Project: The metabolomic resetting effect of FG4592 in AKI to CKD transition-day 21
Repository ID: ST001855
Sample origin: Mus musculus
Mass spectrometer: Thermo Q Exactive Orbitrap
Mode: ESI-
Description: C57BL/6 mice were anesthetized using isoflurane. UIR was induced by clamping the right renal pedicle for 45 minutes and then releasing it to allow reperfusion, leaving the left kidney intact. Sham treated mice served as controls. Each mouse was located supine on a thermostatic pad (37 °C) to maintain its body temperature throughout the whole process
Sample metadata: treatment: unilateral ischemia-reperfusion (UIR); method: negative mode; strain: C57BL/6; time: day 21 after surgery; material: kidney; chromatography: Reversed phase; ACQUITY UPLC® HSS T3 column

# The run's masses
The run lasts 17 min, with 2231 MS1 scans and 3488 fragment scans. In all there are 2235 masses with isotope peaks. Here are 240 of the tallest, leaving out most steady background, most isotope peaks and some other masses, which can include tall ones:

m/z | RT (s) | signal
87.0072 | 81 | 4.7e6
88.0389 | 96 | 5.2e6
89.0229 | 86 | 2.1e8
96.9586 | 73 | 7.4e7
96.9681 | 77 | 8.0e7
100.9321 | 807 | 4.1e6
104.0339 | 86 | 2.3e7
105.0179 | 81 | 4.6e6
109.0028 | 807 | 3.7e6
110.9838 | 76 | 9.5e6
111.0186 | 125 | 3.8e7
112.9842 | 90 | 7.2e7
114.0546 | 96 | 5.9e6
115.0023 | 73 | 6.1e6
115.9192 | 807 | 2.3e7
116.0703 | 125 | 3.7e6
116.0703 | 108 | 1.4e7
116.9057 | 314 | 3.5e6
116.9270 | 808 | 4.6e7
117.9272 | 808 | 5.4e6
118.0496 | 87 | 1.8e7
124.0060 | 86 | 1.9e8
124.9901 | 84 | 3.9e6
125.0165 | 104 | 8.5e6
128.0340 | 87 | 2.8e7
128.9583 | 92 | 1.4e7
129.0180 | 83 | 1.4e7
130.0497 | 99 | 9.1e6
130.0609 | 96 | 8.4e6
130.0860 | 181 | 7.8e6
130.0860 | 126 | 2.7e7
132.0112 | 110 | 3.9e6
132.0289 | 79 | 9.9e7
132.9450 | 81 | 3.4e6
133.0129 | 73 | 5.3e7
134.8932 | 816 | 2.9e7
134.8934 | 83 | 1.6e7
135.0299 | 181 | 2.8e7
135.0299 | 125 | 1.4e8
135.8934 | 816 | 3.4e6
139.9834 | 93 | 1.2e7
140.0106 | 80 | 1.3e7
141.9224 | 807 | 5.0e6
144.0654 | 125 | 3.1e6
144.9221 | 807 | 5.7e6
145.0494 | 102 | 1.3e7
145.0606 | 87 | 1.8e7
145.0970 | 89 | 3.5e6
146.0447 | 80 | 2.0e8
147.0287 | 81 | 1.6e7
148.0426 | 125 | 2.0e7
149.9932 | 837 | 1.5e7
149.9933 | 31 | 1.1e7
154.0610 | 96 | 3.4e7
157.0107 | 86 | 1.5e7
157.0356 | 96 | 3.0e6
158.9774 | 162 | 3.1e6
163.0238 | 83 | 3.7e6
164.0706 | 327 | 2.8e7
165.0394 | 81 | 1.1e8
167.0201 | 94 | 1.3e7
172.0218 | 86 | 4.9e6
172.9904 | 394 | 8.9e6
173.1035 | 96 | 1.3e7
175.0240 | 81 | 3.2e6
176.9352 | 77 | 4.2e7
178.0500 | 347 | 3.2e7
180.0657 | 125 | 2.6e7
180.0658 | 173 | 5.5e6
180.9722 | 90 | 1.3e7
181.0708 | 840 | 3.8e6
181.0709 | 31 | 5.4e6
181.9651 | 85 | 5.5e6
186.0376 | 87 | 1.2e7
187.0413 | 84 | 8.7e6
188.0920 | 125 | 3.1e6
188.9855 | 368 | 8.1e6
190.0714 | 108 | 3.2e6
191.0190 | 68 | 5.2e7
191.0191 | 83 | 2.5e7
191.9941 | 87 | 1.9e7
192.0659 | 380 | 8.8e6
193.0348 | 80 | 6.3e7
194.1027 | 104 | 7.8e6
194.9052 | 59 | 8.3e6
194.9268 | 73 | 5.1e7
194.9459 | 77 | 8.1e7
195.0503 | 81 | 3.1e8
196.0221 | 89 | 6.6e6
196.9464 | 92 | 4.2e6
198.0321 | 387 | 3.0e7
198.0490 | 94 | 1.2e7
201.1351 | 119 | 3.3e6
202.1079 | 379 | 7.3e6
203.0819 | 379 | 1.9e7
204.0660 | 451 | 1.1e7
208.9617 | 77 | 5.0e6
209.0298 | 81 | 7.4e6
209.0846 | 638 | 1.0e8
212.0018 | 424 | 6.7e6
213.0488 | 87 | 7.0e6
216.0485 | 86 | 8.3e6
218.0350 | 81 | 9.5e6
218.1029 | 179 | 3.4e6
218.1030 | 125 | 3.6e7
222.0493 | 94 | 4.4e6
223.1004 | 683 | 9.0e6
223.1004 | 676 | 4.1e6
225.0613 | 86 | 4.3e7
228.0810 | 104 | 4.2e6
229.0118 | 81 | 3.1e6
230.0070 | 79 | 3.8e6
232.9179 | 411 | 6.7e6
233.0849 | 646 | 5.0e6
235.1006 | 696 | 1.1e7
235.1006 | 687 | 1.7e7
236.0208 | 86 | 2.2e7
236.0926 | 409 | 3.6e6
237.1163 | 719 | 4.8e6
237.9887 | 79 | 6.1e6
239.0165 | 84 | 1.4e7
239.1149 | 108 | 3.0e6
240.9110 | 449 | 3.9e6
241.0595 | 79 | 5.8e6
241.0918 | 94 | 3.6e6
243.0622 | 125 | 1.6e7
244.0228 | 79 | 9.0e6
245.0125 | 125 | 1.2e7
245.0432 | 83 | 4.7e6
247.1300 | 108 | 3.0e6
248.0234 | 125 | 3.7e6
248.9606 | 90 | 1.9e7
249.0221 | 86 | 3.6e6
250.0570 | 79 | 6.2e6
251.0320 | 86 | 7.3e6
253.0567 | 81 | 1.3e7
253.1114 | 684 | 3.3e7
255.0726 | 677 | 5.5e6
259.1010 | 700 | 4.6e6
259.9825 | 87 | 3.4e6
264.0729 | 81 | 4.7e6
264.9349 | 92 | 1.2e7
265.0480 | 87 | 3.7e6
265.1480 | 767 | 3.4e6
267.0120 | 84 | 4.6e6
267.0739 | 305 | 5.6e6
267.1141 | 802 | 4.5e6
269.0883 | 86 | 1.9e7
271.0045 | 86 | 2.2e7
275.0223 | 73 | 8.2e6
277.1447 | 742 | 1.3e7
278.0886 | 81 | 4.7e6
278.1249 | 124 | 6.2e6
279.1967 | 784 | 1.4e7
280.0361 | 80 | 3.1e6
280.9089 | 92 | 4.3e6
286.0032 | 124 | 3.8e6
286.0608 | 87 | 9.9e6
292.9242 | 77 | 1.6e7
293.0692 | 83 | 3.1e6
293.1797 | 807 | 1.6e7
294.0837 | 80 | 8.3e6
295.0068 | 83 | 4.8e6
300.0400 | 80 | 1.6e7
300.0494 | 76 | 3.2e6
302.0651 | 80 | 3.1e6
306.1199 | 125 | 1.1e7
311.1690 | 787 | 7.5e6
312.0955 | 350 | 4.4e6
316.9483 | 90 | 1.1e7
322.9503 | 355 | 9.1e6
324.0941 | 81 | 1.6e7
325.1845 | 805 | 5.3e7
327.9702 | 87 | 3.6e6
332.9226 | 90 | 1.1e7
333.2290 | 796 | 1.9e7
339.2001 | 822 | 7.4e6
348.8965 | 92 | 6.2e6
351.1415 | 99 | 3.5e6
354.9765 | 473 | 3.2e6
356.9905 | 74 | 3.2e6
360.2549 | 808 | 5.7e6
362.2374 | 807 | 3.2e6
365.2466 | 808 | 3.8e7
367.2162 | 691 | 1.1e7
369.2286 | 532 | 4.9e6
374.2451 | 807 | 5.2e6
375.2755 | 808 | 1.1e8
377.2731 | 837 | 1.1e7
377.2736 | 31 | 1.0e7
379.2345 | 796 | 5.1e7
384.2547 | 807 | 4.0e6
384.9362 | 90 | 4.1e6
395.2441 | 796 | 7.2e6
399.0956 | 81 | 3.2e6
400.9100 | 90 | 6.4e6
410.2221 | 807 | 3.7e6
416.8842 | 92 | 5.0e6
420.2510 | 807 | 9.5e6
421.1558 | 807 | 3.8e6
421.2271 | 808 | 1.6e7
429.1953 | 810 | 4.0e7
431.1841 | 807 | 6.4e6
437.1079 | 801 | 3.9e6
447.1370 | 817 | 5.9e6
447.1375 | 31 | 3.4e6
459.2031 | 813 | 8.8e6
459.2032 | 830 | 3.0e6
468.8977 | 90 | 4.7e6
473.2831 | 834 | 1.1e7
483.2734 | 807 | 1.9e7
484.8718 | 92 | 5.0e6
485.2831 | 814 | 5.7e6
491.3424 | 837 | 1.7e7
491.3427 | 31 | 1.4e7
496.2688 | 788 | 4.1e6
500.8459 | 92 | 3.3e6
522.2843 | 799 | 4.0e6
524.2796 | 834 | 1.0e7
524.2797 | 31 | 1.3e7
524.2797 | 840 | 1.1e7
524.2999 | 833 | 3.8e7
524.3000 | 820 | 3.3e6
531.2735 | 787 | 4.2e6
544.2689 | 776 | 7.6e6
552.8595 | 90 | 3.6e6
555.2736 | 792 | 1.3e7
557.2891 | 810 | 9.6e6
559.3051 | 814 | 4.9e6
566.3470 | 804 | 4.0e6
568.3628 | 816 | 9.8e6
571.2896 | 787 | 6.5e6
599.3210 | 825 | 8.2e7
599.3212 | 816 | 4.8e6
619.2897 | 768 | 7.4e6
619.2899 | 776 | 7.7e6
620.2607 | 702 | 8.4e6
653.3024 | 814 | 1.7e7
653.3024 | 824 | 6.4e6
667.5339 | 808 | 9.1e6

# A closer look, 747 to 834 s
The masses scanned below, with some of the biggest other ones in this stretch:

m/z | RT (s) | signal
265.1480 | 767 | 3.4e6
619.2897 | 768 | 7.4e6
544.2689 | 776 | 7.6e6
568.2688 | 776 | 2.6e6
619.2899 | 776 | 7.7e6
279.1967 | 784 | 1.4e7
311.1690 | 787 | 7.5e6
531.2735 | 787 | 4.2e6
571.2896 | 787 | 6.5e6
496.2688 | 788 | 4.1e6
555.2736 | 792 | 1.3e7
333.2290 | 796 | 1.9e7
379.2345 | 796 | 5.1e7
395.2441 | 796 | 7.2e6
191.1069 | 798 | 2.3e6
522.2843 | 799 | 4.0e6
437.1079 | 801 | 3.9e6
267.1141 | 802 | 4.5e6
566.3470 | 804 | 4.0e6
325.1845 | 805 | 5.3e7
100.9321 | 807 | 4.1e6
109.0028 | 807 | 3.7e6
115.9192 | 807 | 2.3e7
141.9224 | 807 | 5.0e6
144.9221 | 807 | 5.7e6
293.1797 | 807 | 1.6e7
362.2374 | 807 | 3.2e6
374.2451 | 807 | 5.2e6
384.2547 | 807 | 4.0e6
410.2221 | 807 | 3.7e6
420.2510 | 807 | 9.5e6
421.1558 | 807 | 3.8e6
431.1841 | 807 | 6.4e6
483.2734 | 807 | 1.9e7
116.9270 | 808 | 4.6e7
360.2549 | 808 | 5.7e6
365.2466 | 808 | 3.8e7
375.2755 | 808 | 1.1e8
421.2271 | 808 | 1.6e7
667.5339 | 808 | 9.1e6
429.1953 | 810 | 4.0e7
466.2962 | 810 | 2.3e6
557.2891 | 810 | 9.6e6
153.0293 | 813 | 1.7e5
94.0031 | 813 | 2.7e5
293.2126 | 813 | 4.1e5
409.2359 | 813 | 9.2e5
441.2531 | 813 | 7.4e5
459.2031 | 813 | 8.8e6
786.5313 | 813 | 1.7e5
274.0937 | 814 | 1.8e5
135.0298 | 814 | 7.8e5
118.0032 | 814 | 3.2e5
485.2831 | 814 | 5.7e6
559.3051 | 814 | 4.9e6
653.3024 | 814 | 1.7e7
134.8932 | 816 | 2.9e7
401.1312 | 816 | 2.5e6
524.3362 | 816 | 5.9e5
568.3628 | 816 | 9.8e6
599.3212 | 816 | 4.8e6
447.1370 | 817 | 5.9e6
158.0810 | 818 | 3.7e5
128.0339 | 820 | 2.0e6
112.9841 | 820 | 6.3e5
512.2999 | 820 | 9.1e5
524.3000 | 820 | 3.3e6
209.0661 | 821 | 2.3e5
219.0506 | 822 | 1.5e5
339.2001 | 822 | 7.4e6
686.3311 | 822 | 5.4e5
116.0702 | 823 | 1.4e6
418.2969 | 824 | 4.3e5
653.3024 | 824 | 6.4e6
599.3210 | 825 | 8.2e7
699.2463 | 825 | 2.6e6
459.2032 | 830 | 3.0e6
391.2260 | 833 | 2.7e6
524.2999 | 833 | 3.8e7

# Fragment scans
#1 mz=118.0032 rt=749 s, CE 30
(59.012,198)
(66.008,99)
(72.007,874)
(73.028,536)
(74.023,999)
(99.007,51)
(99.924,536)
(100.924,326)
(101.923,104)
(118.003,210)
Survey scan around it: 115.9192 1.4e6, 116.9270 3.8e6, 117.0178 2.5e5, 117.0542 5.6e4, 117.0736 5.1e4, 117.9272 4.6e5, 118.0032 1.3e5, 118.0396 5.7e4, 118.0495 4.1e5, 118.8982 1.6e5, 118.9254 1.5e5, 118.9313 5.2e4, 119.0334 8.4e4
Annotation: Formula: undetermined. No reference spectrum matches. The spectrum may be mixed.

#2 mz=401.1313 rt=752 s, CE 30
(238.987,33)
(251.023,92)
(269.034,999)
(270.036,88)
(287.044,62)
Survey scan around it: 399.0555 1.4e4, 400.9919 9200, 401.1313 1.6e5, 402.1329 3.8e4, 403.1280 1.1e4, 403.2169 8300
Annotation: Candidate ion formulas, none certain: C15H21N4O9- 0.23. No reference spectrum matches.

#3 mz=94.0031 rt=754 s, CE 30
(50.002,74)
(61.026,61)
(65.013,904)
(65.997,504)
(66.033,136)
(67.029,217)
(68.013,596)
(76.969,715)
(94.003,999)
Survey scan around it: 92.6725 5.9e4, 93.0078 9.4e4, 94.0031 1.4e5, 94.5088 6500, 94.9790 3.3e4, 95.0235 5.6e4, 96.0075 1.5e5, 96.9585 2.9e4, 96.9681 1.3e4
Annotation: Formula: undetermined. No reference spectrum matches.

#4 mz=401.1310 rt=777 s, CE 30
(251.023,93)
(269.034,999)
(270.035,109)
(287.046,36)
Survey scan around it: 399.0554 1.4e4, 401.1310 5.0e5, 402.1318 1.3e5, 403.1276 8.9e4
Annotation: Candidate ion formulas, none certain: C15H21N4O9- 0.35. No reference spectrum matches.

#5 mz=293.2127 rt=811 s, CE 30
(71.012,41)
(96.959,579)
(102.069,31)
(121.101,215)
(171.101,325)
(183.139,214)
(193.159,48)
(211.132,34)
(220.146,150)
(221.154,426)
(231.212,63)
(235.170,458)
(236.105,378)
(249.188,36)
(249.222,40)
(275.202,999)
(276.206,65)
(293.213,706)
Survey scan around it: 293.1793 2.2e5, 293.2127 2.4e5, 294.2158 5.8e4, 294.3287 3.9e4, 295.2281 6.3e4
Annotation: Precursor loses H2O to 275.202. Tentatively the lipid FA 18:3;O (C18H30O3, [M-H]-). Confidence 0.60.

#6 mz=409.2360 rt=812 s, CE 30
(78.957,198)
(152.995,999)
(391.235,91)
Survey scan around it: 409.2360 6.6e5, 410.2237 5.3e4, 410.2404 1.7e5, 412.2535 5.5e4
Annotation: Probably LPA 16:0, C19H39O7P, as [M-H]-. Confidence 0.84.

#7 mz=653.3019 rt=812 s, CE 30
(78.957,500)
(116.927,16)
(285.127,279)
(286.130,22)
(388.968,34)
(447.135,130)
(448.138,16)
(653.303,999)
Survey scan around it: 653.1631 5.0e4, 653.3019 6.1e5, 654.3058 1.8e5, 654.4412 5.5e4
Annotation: Tentative composition C33H51O9P2-. Confidence 0.64.

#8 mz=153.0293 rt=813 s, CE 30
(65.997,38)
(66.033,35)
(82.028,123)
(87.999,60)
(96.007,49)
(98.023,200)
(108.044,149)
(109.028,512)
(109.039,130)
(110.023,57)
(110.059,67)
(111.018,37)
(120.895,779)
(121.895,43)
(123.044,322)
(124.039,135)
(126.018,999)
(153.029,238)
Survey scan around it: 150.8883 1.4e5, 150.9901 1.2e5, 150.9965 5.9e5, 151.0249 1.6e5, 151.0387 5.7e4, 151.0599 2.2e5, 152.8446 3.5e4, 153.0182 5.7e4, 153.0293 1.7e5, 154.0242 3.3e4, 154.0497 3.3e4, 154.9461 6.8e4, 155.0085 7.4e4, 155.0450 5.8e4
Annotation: Precursor loses HCN to 126.018, CO2 to 109.039. Formula: undetermined. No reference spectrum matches.

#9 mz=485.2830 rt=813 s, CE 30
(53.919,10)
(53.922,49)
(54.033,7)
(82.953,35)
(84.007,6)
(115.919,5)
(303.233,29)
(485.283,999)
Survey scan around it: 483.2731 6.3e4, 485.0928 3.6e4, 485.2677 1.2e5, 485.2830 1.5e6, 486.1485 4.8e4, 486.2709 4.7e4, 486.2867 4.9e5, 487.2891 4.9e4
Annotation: Small ions: 84.007 C3H2NO2-, 54.033 C3H4N-. Formula: undetermined. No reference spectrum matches.

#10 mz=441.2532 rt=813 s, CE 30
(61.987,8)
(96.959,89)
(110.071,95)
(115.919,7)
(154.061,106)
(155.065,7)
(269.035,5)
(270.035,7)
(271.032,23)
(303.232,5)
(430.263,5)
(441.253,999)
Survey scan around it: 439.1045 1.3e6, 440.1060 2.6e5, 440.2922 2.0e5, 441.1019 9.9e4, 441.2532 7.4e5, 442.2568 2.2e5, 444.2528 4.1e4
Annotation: Candidate ion formulas, none certain: C21H37N4O4S- 0.09. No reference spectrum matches.

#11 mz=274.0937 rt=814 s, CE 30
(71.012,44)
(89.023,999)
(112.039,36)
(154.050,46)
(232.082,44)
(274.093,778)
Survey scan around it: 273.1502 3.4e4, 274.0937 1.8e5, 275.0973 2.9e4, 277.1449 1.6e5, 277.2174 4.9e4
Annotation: Small ions: 89.023 C3H5O3-. Candidate ion formulas, none certain: C11H16NO7- 0.35. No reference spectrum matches.

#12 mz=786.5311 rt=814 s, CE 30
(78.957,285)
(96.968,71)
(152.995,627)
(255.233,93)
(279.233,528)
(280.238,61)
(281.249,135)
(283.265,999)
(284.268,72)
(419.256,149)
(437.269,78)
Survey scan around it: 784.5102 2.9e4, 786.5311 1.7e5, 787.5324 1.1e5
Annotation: C42H77NO10P-; most likely C42H78NO10P as [M-H]-. No structure assigned. Confidence 0.96. Likely class: Glycerophospholipids.

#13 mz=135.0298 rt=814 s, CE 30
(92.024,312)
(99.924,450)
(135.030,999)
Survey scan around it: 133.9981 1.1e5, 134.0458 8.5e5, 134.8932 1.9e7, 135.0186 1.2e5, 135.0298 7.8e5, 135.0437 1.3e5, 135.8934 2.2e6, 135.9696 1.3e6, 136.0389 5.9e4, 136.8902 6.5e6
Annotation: Precursor loses HNCO to 92.024. Tentative composition C5H3N4O-. The spectrum may be mixed.

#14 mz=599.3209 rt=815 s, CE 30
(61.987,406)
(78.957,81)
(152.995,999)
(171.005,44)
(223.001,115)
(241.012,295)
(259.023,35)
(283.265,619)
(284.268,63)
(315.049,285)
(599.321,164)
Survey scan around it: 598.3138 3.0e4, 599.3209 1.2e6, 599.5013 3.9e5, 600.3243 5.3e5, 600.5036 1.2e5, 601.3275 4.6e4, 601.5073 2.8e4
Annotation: [M-H]- of LPI 18:0, C27H53O12P (rule-based lipid annotation). Branching and the place of the chain on the backbone are not determined.

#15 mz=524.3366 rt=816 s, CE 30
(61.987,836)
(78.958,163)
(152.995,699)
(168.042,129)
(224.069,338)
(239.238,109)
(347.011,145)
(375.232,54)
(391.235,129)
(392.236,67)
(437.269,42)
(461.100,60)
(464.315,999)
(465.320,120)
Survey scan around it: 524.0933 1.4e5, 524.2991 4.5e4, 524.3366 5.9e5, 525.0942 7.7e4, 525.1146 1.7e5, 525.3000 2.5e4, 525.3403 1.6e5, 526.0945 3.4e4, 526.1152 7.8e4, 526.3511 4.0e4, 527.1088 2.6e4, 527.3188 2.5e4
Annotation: Precursor loses C2H4O2 to 464.315. Ion formula C25H51NO8P-; adduct and structure open. Confidence 0.95. Likely class: Glycerophospholipids. This scan alone may not settle the call.

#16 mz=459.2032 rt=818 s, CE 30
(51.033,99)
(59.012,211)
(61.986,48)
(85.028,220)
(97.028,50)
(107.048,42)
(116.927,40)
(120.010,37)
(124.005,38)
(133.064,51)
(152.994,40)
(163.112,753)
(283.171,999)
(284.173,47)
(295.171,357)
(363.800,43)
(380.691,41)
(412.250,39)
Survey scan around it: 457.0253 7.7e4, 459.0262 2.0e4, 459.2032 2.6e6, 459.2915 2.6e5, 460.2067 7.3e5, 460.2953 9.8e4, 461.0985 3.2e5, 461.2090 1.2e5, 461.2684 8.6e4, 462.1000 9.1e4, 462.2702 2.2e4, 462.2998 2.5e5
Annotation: Precursor loses C6H8O6 to 283.171. Small ions: 59.012 C2H3O2-. Formula: undetermined. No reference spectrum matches.

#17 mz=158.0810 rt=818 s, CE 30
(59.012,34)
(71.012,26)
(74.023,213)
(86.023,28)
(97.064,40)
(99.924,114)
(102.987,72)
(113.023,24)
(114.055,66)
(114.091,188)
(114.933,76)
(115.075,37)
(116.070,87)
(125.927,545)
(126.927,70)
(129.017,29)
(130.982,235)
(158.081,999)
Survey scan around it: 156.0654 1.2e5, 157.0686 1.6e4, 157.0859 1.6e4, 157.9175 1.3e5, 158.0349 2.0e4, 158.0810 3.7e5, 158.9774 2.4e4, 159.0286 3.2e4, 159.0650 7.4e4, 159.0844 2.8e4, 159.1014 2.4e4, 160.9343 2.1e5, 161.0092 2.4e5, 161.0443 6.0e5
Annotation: Precursor loses C2H2O to 116.070, CO2 to 114.091. Tentative composition C7H12NO3-.

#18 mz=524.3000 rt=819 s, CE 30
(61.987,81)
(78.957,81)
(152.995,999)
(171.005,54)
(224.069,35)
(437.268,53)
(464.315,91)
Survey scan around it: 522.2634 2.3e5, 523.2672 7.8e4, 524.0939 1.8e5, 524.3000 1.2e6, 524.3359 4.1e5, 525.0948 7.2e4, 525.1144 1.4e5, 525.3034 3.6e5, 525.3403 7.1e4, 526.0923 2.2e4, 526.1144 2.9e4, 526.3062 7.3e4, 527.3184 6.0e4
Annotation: Probably LPS 18:0, C24H48NO9P, as [M-H]-. Confidence 0.84.

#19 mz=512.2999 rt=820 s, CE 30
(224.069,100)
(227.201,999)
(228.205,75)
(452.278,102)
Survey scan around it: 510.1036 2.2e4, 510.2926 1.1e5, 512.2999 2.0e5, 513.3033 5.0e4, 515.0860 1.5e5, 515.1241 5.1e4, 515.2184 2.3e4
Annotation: Level 3: LPC 14:0 | C22H46NO7P | [M+HCOO]-.

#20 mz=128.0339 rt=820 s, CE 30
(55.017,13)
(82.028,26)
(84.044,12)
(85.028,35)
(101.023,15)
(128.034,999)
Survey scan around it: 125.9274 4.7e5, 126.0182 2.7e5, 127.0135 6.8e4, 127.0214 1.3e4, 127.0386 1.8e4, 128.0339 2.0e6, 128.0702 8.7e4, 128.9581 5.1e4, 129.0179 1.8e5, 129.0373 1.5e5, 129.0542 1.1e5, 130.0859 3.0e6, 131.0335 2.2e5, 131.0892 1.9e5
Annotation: Precursor loses HCN to 101.023, HNCO to 85.028, CO2 to 84.044, CH2O2 to 82.028. Tentative composition C5H6NO3-. This scan alone may not settle the call. Confidence 0.88.

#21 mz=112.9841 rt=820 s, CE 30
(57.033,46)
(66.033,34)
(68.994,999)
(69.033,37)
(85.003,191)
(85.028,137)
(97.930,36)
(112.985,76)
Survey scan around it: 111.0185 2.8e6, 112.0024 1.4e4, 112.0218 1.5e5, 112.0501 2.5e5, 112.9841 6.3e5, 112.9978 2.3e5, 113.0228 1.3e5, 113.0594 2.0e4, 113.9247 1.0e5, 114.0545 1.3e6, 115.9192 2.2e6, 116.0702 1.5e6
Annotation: Precursor loses CO2 to 68.994. [M-H]- of C2HF3O2, probably Trifluoroacetic acid, O=C(O)C(F)(F)F. Confidence 0.77. Likely class: Carboxylic acids and derivatives. This scan alone may not settle the call.
Candidates for C2HF3O2 [M-H]-, with the chance of each:
Trifluoroacetic acid, O=C(O)C(F)(F)F, p=0.77
other, p=0.23

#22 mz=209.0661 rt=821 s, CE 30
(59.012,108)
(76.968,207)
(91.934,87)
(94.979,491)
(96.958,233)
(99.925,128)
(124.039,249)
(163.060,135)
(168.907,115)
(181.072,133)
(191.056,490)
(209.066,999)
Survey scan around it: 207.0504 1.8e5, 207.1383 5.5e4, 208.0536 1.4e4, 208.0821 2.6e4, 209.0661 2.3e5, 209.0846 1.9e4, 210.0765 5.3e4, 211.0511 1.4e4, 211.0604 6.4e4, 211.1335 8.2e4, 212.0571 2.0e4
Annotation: Precursor loses H2O to 191.056, CO to 181.072, CH2O2 to 163.060. Tentative composition C7H13O7-. This scan alone may not settle the call.

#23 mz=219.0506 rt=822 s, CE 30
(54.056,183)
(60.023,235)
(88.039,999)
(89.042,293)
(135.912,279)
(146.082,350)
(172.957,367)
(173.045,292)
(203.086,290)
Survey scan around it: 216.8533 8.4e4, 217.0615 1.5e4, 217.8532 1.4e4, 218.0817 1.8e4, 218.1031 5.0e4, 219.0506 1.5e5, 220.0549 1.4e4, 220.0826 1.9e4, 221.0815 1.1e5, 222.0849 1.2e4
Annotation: Precursor loses CH2O2 to 173.045. Small ions: 88.039 C3H6NO2-. Formula: undetermined. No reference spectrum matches.

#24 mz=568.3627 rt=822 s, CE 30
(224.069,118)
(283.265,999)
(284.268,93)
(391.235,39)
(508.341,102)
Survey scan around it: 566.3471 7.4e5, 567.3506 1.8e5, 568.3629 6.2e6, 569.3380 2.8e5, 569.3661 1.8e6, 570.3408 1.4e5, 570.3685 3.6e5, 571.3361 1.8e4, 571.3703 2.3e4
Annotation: Level 3: LPC 18:0 | C26H54NO7P | [M+HCOO]-. The spectrum gives chain length, not branching or attachment site.

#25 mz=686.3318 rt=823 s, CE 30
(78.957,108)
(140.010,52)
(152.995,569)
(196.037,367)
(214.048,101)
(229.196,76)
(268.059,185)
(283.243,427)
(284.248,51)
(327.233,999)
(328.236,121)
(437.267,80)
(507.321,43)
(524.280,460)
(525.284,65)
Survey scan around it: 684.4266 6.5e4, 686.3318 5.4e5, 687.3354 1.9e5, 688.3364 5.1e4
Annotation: Precursor loses C6H10O5 to 524.280. Tentative composition C33H53NO12P-. Confidence 0.69.
Candidates for C33H54NO12P [M-H]-, with the chance of each:
CCC=CCC=CCC=CCC=CCC=CCC=CCCC(=O)OCC(O)COP(=O)(O)OCCNCC1(O)OCC(O)C(O)C1O, p=0.32
CCC=CCC=CCC=CCC=CCC=CCC=CCCC(=O)OC(CO)COP(=O)(O)OCCNCC1(O)OCC(O)C(O)C1O, p=0.27
other, p=0.41

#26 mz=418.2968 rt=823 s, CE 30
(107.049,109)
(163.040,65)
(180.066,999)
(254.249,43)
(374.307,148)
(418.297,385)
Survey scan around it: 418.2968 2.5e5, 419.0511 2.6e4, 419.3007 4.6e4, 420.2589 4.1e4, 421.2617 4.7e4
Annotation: Precursor loses CO2 to 374.307. [M-H]- of C25H41NO4; probably Tyr-C16:0, CCCCCCCCCCCCCCCC(=O)NC(Cc1ccc(O)cc1)C(=O)O or a near isomer. Confidence 0.83. Likely class: Carboxylic acids and derivatives.

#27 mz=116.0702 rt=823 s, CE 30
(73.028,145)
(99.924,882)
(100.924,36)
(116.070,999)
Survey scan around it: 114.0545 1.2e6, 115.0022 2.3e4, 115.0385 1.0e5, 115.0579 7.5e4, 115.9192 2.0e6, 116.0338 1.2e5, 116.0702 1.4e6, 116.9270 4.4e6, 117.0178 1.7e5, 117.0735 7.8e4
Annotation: Ion formula C5H10NO2-; adduct and structure open. The spectrum may be mixed.

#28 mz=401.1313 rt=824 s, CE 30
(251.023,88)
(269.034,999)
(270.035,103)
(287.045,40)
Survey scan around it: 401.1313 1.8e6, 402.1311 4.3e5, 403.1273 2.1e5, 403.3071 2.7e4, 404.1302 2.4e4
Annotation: Candidate ion formulas, none certain: C17H26N2O5PS- 0.14. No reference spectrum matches.

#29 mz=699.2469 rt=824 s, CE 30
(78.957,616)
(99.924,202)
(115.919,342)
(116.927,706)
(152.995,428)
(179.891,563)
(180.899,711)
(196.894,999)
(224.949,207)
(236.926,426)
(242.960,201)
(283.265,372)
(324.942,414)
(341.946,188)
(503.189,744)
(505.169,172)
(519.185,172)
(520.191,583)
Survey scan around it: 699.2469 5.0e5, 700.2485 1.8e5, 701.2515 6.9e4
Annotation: Precursor loses C6H12O6 to 519.185. Formula: undetermined. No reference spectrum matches.

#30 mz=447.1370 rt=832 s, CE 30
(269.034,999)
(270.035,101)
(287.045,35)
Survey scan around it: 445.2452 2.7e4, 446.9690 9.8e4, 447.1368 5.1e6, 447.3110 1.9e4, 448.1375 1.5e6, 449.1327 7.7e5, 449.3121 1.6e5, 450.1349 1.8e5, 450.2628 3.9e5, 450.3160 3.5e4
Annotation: Candidate ion formulas, none certain: C25H23N2O4S- 0.26; C16H23N4O11- 0.15; C22H27N2O4S2- 0.11. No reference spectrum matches.

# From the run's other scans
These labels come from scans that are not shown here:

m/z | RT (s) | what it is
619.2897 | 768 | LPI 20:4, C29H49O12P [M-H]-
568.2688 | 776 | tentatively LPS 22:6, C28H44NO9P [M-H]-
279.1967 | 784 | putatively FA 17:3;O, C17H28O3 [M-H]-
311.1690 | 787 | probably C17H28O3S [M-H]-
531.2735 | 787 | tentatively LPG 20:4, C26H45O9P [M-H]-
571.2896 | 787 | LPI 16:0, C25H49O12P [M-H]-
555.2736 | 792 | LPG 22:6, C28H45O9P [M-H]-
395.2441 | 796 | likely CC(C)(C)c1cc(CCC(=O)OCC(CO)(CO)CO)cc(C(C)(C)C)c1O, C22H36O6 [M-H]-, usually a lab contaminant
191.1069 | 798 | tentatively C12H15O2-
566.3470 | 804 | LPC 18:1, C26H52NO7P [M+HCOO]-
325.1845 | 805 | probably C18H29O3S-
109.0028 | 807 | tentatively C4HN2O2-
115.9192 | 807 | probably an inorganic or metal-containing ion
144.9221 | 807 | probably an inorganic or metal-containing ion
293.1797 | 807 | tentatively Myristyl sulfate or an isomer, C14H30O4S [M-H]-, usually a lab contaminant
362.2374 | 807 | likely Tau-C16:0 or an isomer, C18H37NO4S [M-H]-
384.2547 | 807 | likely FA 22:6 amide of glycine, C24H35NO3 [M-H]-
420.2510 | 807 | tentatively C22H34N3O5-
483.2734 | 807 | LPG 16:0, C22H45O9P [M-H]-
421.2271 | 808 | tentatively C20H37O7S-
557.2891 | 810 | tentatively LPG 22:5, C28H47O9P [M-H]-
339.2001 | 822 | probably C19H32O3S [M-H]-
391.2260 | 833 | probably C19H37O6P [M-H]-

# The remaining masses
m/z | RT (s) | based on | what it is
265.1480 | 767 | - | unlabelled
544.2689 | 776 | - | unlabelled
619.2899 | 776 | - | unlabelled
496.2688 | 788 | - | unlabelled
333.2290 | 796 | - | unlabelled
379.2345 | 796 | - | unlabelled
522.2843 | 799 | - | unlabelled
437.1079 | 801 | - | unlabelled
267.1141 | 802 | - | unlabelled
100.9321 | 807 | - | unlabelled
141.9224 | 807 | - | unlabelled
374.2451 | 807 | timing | probably [M-H]- of the molecule that gives 420.2510 (tentatively C21H33N3O3)
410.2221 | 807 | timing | probably [M+Cl]- of the molecule that gives 420.2510 (tentatively C21H33N3O3)
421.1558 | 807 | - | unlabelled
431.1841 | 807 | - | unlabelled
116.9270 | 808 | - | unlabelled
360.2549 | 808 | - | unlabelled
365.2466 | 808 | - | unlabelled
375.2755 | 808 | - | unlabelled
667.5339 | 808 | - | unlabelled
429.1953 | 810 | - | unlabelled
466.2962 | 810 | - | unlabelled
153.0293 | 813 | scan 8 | unlabelled
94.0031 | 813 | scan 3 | unlabelled
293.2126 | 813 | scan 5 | tentatively FA 18:3;O, C18H30O3 [M-H]-
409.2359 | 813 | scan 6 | likely LPA 16:0, C19H39O7P [M-H]-
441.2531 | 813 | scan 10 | unlabelled
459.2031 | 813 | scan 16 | unlabelled
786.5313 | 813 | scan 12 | probably C42H78NO10P [M-H]-
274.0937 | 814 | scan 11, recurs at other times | unlabelled (perhaps background, or a peak's tail)
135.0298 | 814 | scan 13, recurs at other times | tentatively C5H3N4O- (the spectrum may be mixed) (perhaps background, or a peak's tail)
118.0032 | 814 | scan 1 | unlabelled
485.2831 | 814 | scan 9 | unlabelled
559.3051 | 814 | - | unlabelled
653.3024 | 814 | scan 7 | tentatively C33H51O9P2-
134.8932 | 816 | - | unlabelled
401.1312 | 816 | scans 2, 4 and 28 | unlabelled
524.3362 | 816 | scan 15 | probably C25H51NO8P-
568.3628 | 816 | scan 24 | LPC 18:0, C26H54NO7P [M+HCOO]-
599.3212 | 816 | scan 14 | LPI 18:0, C27H53O12P [M-H]-
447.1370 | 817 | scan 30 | unlabelled
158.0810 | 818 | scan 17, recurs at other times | tentatively C7H12NO3- (perhaps background, or a peak's tail)
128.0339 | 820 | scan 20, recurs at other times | tentatively C5H6NO3- (perhaps background, or a peak's tail)
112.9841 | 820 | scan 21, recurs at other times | likely Trifluoroacetic acid, C2HF3O2 [M-H]-, usually a lab contaminant (perhaps background, or a peak's tail)
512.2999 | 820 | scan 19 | LPC 14:0, C22H46NO7P [M+HCOO]-
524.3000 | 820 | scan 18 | likely LPS 18:0, C24H48NO9P [M-H]-
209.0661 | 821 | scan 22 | tentatively C7H13O7-
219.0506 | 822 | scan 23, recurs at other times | unlabelled (perhaps background, or a peak's tail)
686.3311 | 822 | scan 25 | tentatively C33H53NO12P-
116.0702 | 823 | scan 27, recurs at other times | probably C5H10NO2- (the spectrum may be mixed) (perhaps background, or a peak's tail)
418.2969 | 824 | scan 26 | likely Tyr-C16:0 or an isomer, C25H41NO4 [M-H]-
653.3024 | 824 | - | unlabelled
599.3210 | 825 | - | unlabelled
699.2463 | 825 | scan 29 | unlabelled
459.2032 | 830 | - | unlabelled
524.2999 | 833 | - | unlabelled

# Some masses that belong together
- At 807 s, 3 masses probably come from one molecule, C21H33N3O3: 420.2510 [M+HCOO]-, 374.2451 [M-H]- and 410.2221 [M+Cl]-.